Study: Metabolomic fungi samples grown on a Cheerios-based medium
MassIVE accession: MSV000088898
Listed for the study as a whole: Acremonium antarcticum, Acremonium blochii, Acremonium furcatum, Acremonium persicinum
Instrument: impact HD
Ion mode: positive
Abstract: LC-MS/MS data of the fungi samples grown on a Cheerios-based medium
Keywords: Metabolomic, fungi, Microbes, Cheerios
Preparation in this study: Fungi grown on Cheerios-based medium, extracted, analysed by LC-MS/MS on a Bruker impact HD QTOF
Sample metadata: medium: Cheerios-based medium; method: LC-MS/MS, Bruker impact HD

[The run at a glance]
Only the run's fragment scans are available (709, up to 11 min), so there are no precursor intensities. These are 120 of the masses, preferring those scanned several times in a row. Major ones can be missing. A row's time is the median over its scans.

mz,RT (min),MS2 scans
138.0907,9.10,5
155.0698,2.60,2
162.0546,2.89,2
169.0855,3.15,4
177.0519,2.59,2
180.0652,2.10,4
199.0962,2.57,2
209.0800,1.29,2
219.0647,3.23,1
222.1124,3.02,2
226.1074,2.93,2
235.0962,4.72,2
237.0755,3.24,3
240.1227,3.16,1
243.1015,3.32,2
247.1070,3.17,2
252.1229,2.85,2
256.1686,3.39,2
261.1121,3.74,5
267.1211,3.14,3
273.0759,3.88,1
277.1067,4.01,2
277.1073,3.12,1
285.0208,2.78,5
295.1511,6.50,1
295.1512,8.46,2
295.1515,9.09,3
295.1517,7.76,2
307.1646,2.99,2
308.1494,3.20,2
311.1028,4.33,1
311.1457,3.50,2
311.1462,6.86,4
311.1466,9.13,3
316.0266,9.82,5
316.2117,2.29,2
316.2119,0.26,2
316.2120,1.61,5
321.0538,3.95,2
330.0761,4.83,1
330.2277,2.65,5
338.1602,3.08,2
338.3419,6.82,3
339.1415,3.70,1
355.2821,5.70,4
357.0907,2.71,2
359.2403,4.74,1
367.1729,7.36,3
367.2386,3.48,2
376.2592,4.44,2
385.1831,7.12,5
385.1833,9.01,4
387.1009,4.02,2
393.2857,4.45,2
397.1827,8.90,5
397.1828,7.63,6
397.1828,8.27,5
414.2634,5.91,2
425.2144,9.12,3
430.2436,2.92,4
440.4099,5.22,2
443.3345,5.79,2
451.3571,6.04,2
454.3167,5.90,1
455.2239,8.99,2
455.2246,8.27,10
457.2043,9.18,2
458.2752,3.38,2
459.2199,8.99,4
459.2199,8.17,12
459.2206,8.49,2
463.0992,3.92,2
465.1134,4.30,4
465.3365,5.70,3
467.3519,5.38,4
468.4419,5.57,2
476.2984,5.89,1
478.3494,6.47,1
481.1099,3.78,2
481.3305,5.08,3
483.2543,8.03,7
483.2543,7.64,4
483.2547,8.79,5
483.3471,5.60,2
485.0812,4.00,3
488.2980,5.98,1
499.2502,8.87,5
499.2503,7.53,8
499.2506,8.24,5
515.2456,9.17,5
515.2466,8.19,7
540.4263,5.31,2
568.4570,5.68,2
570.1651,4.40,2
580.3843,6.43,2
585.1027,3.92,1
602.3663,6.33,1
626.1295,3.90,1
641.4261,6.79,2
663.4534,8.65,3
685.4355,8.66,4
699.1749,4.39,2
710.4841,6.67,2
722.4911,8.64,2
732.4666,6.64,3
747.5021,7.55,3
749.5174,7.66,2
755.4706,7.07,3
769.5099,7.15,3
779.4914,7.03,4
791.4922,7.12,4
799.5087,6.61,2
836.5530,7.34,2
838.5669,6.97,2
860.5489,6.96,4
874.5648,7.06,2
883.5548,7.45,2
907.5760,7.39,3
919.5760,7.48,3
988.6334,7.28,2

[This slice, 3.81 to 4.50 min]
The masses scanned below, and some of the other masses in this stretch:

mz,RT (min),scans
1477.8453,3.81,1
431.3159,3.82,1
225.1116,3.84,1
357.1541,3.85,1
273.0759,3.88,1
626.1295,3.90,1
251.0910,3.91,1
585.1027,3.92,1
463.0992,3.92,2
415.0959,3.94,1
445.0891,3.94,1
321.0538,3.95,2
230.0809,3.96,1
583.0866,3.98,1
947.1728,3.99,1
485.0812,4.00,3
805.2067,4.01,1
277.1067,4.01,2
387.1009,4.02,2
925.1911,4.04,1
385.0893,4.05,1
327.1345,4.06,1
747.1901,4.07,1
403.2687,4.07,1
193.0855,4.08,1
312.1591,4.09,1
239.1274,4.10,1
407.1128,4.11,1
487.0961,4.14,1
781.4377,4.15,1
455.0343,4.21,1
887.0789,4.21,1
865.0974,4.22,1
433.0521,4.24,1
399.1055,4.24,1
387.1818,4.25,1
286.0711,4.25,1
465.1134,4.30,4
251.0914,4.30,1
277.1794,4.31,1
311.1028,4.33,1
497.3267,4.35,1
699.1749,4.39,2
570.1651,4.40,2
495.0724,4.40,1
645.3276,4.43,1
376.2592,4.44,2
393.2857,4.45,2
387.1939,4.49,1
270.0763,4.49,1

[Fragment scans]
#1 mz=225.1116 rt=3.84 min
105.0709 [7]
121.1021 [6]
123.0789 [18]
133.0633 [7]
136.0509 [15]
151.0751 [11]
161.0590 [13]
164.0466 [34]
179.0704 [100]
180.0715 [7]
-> Ion C12H17O4+, likely [M+H]+ of C12H16O4; structure open.
Peak assignments: m/z 136.0509 C8H8O2+•; m/z 151.0751 C9H11O2+; m/z 161.0590 C10H9O2+; m/z 164.0466 C9H8O3+•; m/z 179.0704 C10H11O3+

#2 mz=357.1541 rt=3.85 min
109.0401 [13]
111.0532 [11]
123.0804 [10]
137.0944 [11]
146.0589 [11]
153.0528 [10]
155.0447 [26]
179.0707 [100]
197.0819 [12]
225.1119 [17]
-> Neutral losses: C5H8O4 to 225.1119. By mass alone: 155.0447 C6H7N2O3+.

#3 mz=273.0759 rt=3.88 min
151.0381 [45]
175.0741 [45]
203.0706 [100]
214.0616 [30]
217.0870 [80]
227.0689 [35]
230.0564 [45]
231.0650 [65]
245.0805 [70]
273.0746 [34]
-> Ion C15H13O5+, likely [M+H]+ of C15H12O5; structure open.
Peak assignments: m/z 151.0381 C8H7O3+; m/z 175.0741 C11H11O2+; m/z 214.0616 C13H10O3+•; m/z 227.0689 C14H11O3+; m/z 230.0564 C13H10O4+•; m/z 231.0650 C13H11O4+; m/z 245.0805 C14H13O4+; m/z 273.0746 C15H13O5+ precursor

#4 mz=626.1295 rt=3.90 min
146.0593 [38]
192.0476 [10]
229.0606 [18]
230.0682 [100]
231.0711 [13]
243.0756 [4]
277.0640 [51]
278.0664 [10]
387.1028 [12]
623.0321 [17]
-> Candidate ion formulas, none certain: C28H29NNaO12S+, score 0.29.

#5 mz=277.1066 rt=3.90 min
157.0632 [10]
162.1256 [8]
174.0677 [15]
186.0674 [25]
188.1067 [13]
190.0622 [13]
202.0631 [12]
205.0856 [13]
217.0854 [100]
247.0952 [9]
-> Ion C15H17O5+, likely [M+H]+ of C15H16O5; structure open.
Peak assignments: m/z 174.0677 C11H10O2+•; m/z 186.0674 C12H10O2+•; m/z 190.0622 C11H10O3+•; m/z 205.0856 C12H13O3+; m/z 217.0854 C13H13O3+; m/z 247.0952 C14H15O4+

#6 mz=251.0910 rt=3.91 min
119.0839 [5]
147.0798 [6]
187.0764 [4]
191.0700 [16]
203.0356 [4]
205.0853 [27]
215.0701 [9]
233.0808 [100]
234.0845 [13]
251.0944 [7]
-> Citrinin, CC1=C2C(=COC(C)C2C)C(=O)C(C(=O)O)=C1O; C13H14O5, [M+H]+. No standard was run. Class: Benzopyrans.
Peak assignments: m/z 147.0798 C10H11O+; m/z 191.0700 C11H11O3+; m/z 205.0853 C12H13O3+; m/z 215.0701 C13H11O3+; m/z 233.0808 C13H13O4+
Chance of each structure for C13H14O5 [M+H]+: Citrinin, CC1=C2C(=COC(C)C2C)C(=O)C(C(=O)O)=C1O (0.98); other (0.02)

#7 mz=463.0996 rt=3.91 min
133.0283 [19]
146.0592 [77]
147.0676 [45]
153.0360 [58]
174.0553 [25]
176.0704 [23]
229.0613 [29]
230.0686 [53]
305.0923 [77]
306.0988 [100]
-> Ion C21H23N2O6S2+, likely [M+H]+ of C21H22N2O6S2; structure open.
Peak assignments: m/z 133.0283 C8H5O2+; m/z 146.0592 C9H8NO+; m/z 147.0676 C9H9NO+•; m/z 153.0360 C8H9OS+; m/z 174.0553 C10H8NO2+; m/z 176.0704 C10H10NO2+; m/z 305.0923 C18H13N2O3+

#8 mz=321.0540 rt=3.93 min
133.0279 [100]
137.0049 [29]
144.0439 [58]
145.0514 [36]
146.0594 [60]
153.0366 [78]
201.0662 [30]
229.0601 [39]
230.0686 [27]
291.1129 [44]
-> Candidate ion formulas, none certain: C14H13N2O5S+, score 0.28.

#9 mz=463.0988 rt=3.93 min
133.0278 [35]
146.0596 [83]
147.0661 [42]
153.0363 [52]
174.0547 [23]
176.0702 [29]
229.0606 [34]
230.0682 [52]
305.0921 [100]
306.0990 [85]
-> Ion C21H23N2O6S2+, likely [M+H]+ of C21H22N2O6S2; structure open.
Peak assignments: m/z 133.0278 C8H5O2+; m/z 146.0596 C9H8NO+; m/z 153.0363 C8H9OS+; m/z 174.0547 C10H8NO2+; m/z 176.0702 C10H10NO2+; m/z 305.0921 C18H13N2O3+

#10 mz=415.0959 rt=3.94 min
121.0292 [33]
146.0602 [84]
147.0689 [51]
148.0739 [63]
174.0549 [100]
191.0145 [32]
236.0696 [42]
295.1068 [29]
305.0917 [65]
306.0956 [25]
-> Unknown.

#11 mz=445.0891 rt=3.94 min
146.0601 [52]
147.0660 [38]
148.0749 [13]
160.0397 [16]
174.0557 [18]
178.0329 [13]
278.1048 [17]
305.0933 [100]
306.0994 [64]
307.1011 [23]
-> Elutes with scan 7, and together they fit one molecule, C21H22N2O6S2, as [M+H]+ there and [M+H-H2O]+ here. So this ion is probably C21H21N2O5S2+.
Peak assignments: m/z 146.0601 C9H8NO+; m/z 148.0749 C9H10NO+; m/z 160.0397 C9H6NO2+; m/z 278.1048 C17H14N2O2+•; m/z 305.0933 C15H17N2O3S+; m/z 306.0994 C18H14N2O3+•

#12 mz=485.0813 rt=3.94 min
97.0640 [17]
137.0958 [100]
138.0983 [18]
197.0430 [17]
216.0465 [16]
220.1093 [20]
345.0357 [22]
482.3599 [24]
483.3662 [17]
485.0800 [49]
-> Comes out with scan 7, and together they fit one molecule, C21H22N2O6S2, as [M+H]+ there and [M+Na]+ here. That would make the ion C21H22N2NaO6S2+.
Peak assignments: m/z 97.0640 C6H9O+; m/z 137.0958 C9H13O+; m/z 220.1093 C14H15NNa+; m/z 485.0800 C21H22N2NaO6S2+ precursor

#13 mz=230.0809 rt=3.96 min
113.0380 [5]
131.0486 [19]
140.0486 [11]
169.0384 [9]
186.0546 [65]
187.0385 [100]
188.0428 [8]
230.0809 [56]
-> Ion C13H12NO3+, likely [M+H]+ of C13H11NO3; structure open.
Peak assignments: m/z 113.0380 C9H5+; m/z 131.0486 C9H7O+; m/z 140.0486 C10H6N+; m/z 186.0546 C11H8NO2+; m/z 187.0385 C11H7O3+; m/z 230.0809 C13H12NO3+ precursor

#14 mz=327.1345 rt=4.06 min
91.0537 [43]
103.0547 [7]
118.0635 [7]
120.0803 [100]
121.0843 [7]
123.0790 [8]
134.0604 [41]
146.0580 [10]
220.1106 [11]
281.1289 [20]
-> Neutral losses: CH2O2 to 281.1289. By mass alone: 120.0803 C8H10N+, 91.0537 C7H7+.

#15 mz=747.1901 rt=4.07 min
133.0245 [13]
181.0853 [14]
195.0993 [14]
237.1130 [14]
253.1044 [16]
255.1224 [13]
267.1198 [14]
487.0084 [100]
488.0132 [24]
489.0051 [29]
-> Tentative composition C36H36NaO16+. A better scan would help confirm this.
Peak assignments: m/z 181.0853 C10H13O3+; m/z 195.0993 C9H16NaO3+; m/z 253.1044 C11H18NaO5+; m/z 255.1224 C13H19O5+; m/z 267.1198 C12H20NaO5+; m/z 487.0084 C19H12NaO14+

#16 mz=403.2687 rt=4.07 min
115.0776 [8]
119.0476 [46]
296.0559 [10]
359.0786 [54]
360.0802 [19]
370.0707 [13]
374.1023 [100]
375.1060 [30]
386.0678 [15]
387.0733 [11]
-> Unknown.

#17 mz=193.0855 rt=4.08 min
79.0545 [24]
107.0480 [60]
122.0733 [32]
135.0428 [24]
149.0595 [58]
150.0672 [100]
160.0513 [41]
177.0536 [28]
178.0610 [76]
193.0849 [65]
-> The ion is C11H13O3+.
Peak assignments: m/z 79.0545 C6H7+; m/z 107.0480 C7H7O+; m/z 135.0428 C8H7O2+; m/z 149.0595 C9H9O2+; m/z 150.0672 C9H10O2+•; m/z 160.0513 C10H8O2+•; m/z 177.0536 C10H9O3+; m/z 178.0610 C10H10O3+•; m/z 193.0849 C11H13O3+ precursor

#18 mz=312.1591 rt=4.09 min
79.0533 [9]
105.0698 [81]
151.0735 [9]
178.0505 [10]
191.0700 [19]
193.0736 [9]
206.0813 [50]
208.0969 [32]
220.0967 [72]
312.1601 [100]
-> Ion C19H22NO3+, likely [M+H]+ of C19H21NO3; structure open.
Peak assignments: m/z 79.0533 C6H7+; m/z 105.0698 C8H9+; m/z 191.0700 C11H11O3+; m/z 193.0736 C10H11NO3+•; m/z 206.0813 C11H12NO3+; m/z 208.0969 C11H14NO3+; m/z 220.0967 C12H14NO3+; m/z 312.1601 C19H22NO3+ precursor

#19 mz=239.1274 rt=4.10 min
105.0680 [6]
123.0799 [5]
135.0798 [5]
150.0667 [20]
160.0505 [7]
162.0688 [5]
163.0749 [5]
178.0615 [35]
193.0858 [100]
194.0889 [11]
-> Ion C13H19O4+, likely [M+H]+ of C13H18O4; structure open.
Peak assignments: m/z 135.0798 C9H11O+; m/z 150.0667 C9H10O2+•; m/z 163.0749 C10H11O2+; m/z 178.0615 C10H10O3+•; m/z 193.0858 C11H13O3+

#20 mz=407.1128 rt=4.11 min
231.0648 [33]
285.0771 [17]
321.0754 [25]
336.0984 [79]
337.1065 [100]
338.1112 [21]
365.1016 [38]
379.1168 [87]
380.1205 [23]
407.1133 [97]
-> Tentative composition C23H19O7+.
Peak assignments: m/z 231.0648 C13H11O4+; m/z 321.0754 C19H13O5+; m/z 336.0984 C20H16O5+•; m/z 337.1065 C20H17O5+; m/z 365.1016 C21H17O6+; m/z 379.1168 C22H19O6+; m/z 407.1133 C23H19O7+ precursor

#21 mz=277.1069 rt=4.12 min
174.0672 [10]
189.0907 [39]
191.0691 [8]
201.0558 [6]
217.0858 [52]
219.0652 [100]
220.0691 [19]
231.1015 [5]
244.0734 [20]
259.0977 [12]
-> Ion C15H17O5+, likely [M+H]+ of C15H16O5; structure open.
Peak assignments: m/z 174.0672 C11H10O2+•; m/z 189.0907 C12H13O2+; m/z 191.0691 C11H11O3+; m/z 217.0858 C13H13O3+; m/z 219.0652 C12H11O4+; m/z 231.1015 C14H15O3+
Chance of each structure for C15H16O5 [M+H]+: COc1cc(O)c2c(c1)C(=O)C(CC(C)=O)C(C)C2=O (in silico) (0.18); other (0.82)

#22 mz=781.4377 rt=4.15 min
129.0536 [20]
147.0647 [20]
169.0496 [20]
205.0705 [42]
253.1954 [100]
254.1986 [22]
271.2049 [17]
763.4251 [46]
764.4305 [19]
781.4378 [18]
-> Ion C41H65O14+, likely [M+H]+ of C41H64O14; structure open. Class: Steroids and steroid derivatives.
Peak assignments: m/z 129.0536 C6H9O3+; m/z 147.0647 C6H11O4+; m/z 169.0496 C8H9O4+; m/z 205.0705 C8H13O6+; m/z 253.1954 C19H25+; m/z 271.2049 C19H27O+; m/z 763.4251 C41H63O13+; m/z 781.4378 C41H65O14+ precursor

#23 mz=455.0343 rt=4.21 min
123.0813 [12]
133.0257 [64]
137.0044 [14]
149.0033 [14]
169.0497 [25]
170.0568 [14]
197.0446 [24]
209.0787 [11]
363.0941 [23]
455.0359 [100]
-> No annotation.

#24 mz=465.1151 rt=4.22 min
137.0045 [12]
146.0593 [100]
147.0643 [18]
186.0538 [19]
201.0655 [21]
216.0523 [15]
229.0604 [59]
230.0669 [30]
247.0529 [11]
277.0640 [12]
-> Candidate ion formulas, none certain: C21H25N2O6S2+, score 0.13.

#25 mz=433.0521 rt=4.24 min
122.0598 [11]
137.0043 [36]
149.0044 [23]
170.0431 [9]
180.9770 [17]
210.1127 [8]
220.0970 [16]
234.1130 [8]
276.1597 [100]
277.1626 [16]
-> By mass alone: 122.0598 C7H8NO+.

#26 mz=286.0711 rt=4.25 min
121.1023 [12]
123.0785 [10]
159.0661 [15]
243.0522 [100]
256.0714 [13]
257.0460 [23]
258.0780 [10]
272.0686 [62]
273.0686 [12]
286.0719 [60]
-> By mass alone: 159.0661 C8H7N4+.

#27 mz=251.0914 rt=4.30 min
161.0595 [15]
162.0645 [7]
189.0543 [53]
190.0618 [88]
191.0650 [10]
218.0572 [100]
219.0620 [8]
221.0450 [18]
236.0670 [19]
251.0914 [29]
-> Ion C13H15O5+, likely [M+H]+ of C13H14O5; structure open.
Peak assignments: m/z 161.0595 C10H9O2+; m/z 189.0543 C11H9O3+; m/z 190.0618 C11H10O3+•; m/z 218.0572 C12H10O4+•; m/z 236.0670 C12H12O5+•; m/z 251.0914 C13H15O5+ precursor
Chance of each structure for C13H14O5 [M+H]+: 5,6,7-trimethoxy-2-methylchromen-4-one, COc1cc2oc(C)cc(=O)c2c(OC)c1OC (0.07); 5,6,7-trimethoxy-4-methylchromen-2-one, COc1cc2oc(=O)cc(C)c2c(OC)c1OC (0.07); 5,6,8-trimethoxy-3-methyl -isocoumarin, COc1cc(OC)c2c(=O)oc(C)cc2c1OC (0.04); 1H-2-Benzopyran-1-one, 6,7,8-trimethoxy-3-methyl-, COc1cc2cc(C)oc(=O)c2c(OC)c1OC (0.04); 6,7,8-trimethoxy-2-methylchromen-4-one, COc1cc2c(=O)cc(C)oc2c(OC)c1OC (0.03); other (0.75)

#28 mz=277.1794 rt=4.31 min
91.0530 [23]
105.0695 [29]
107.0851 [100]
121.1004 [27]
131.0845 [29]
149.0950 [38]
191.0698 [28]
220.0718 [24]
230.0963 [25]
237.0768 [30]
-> The ion is C17H25O3+.
Peak assignments: m/z 91.0530 C7H7+; m/z 105.0695 C8H9+; m/z 107.0851 C8H11+; m/z 121.1004 C9H13+; m/z 131.0845 C10H11+; m/z 149.0950 C10H13O+; m/z 191.0698 C11H11O3+
Chance of each structure for C17H24O3 [M+H]+: C=C1CCC=C(C)C(=O)C(OC(C)=O)C2C1CC2(C)C (0.14); C=C1CCC2(OC2(C)C)C(OC(C)=O)C2C(C)=CCC12 (0.04); other (0.82)

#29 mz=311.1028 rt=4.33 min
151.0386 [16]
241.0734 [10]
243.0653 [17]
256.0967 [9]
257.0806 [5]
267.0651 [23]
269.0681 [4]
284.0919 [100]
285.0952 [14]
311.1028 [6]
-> Candidate ion formulas, none certain: C17H15N2O4+, score 0.48. Neutral losses: HCN to 284.0919.

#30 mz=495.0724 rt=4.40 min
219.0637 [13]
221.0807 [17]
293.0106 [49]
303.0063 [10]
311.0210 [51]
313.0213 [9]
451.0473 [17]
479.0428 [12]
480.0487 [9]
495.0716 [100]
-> Candidate ion formulas, none certain: C17H23N2O11S2+, score 0.19.

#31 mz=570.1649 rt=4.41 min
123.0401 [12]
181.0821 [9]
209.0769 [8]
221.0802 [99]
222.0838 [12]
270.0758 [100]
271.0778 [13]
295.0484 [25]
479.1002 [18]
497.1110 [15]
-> Neutral losses: C3H9NO2 to 479.1002.

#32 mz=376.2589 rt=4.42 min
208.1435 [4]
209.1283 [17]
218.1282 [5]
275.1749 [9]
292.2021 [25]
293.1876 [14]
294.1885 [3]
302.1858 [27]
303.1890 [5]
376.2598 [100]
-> The ion is C21H34N3O3+. Class: Benzene and substituted derivatives.
Peak assignments: m/z 208.1435 C11H18N3O+; m/z 209.1283 C11H17N2O2+; m/z 218.1282 C12H16N3O+; m/z 275.1749 C16H23N2O2+; m/z 293.1876 C19H23N3+•; m/z 302.1858 C17H24N3O2+; m/z 376.2598 C21H34N3O3+ precursor

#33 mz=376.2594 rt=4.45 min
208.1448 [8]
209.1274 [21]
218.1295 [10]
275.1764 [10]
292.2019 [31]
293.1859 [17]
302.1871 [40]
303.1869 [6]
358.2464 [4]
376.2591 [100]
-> [M+H]+ of C21H33N3O3; best candidate, uncertain: CC(C)(C)C(=O)Nc1cc(NC(=O)C(C)(C)C)cc(NC(=O)C(C)(C)C)c1. Class: Benzene and substituted derivatives.
Peak assignments: m/z 208.1448 C13H20O2+•; m/z 209.1274 C11H17N2O2+; m/z 218.1295 C14H18O2+•; m/z 292.2019 C16H26N3O2+; m/z 293.1859 C16H25N2O3+; m/z 302.1871 C19H26O3+•; m/z 358.2464 C21H32N3O2+; m/z 376.2591 C21H34N3O3+ precursor
Chance of each structure for C21H33N3O3 [M+H]+: CC(C)(C)C(=O)Nc1cc(NC(=O)C(C)(C)C)cc(NC(=O)C(C)(C)C)c1 (0.69); other (0.31)

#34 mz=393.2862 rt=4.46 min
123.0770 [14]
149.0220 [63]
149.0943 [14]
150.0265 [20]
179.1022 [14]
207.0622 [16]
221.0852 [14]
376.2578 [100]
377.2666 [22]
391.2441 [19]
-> Appears at about the same time as scan 33, and the two masses fit one molecule, C21H33N3O3, as [M+H]+ there and [M+NH4]+ here. [M+NH4]+ of C21H33N3O3; best candidate, uncertain: CC(C)(C)C(=O)Nc1cc(NC(=O)C(C)(C)C)cc(NC(=O)C(C)(C)C)c1. Class: Benzene and substituted derivatives. A better scan would help confirm this.
Peak assignments: m/z 149.0220 C8H5O3+; m/z 149.0943 C8H11N3+•; m/z 207.0622 C9H9N3O3+•; m/z 376.2578 C21H34N3O3+; m/z 377.2666 C21H35N3O3+•
Chance of each structure for C21H33N3O3 [M+NH4]+: CC(C)(C)C(=O)Nc1cc(NC(=O)C(C)(C)C)cc(NC(=O)C(C)(C)C)c1 (0.61); N-[3,5-bis(2-methylbutanoylamino)phenyl]-2-methylbutanamide, CCC(C)C(=O)Nc1cc(NC(=O)C(C)CC)cc(NC(=O)C(C)CC)c1 (0.04); other (0.35)

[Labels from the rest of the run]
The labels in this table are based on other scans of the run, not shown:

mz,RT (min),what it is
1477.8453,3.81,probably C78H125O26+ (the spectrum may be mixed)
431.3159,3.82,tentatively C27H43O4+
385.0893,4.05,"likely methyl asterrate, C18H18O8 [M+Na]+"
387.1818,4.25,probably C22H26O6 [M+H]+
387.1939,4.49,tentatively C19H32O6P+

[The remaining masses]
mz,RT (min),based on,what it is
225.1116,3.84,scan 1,probably C12H16O4 [M+H]+
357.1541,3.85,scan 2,unlabelled
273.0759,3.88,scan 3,probably C15H12O5 [M+H]+
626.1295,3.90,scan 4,unlabelled
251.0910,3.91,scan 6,"Citrinin, C13H14O5 [M+H]+"
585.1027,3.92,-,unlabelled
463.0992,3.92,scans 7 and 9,probably C21H22N2O6S2 [M+H]+
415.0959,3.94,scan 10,unlabelled
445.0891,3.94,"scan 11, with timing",probably [M+H-H2O]+ of the molecule that gives 463.0992 (C21H22N2O6S2)
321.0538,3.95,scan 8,unlabelled
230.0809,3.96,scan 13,probably C13H11NO3 [M+H]+
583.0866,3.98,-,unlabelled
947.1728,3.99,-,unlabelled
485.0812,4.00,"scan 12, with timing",probably [M+Na]+ of the molecule that gives 463.0992 (C21H22N2O6S2)
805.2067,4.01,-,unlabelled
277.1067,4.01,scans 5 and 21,probably C15H16O5 [M+H]+
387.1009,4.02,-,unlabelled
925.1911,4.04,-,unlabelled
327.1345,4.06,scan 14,unlabelled
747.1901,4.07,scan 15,tentatively C36H36NaO16+
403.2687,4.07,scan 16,unlabelled
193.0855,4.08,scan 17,C11H13O3+
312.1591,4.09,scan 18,probably C19H21NO3 [M+H]+
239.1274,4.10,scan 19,probably C13H18O4 [M+H]+
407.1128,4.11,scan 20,tentatively C23H19O7+
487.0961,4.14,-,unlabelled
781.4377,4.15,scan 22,probably C41H64O14 [M+H]+
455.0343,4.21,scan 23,unlabelled
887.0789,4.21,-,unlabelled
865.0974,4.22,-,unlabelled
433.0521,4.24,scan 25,unlabelled
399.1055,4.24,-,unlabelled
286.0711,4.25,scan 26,unlabelled
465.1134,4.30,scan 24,unlabelled
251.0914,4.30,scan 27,probably C13H14O5 [M+H]+
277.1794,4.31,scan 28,C17H25O3+
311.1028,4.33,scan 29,unlabelled
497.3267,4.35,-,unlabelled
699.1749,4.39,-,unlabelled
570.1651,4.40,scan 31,unlabelled
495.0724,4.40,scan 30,unlabelled
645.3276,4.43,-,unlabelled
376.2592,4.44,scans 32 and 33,"tentatively CC(C)(C)C(=O)Nc1cc(NC(=O)C(C)(C)C)cc(NC(=O)C(C)(C)C)c1, C21H33N3O3 [M+H]+, usually a lab contaminant"
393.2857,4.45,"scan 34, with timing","probably [M+NH4]+ of the molecule that gives 376.2592 (C21H33N3O3), usually a lab contaminant"
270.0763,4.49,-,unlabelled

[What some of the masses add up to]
- At 3.92 min, 3 masses probably come from one molecule, C21H22N2O6S2: 463.0992 [M+H]+, 485.0812 [M+Na]+ and 445.0891 [M+H-H2O]+.
- At 4.44 min, 2 masses probably come from one molecule, tentatively CC(C)(C)C(=O)Nc1cc(NC(=O)C(C)(C)C)cc(NC(=O)C(C)(C)C)c1 (C21H33N3O3), usually a lab contaminant: 376.2592 [M+H]+ and 393.2857 [M+NH4]+.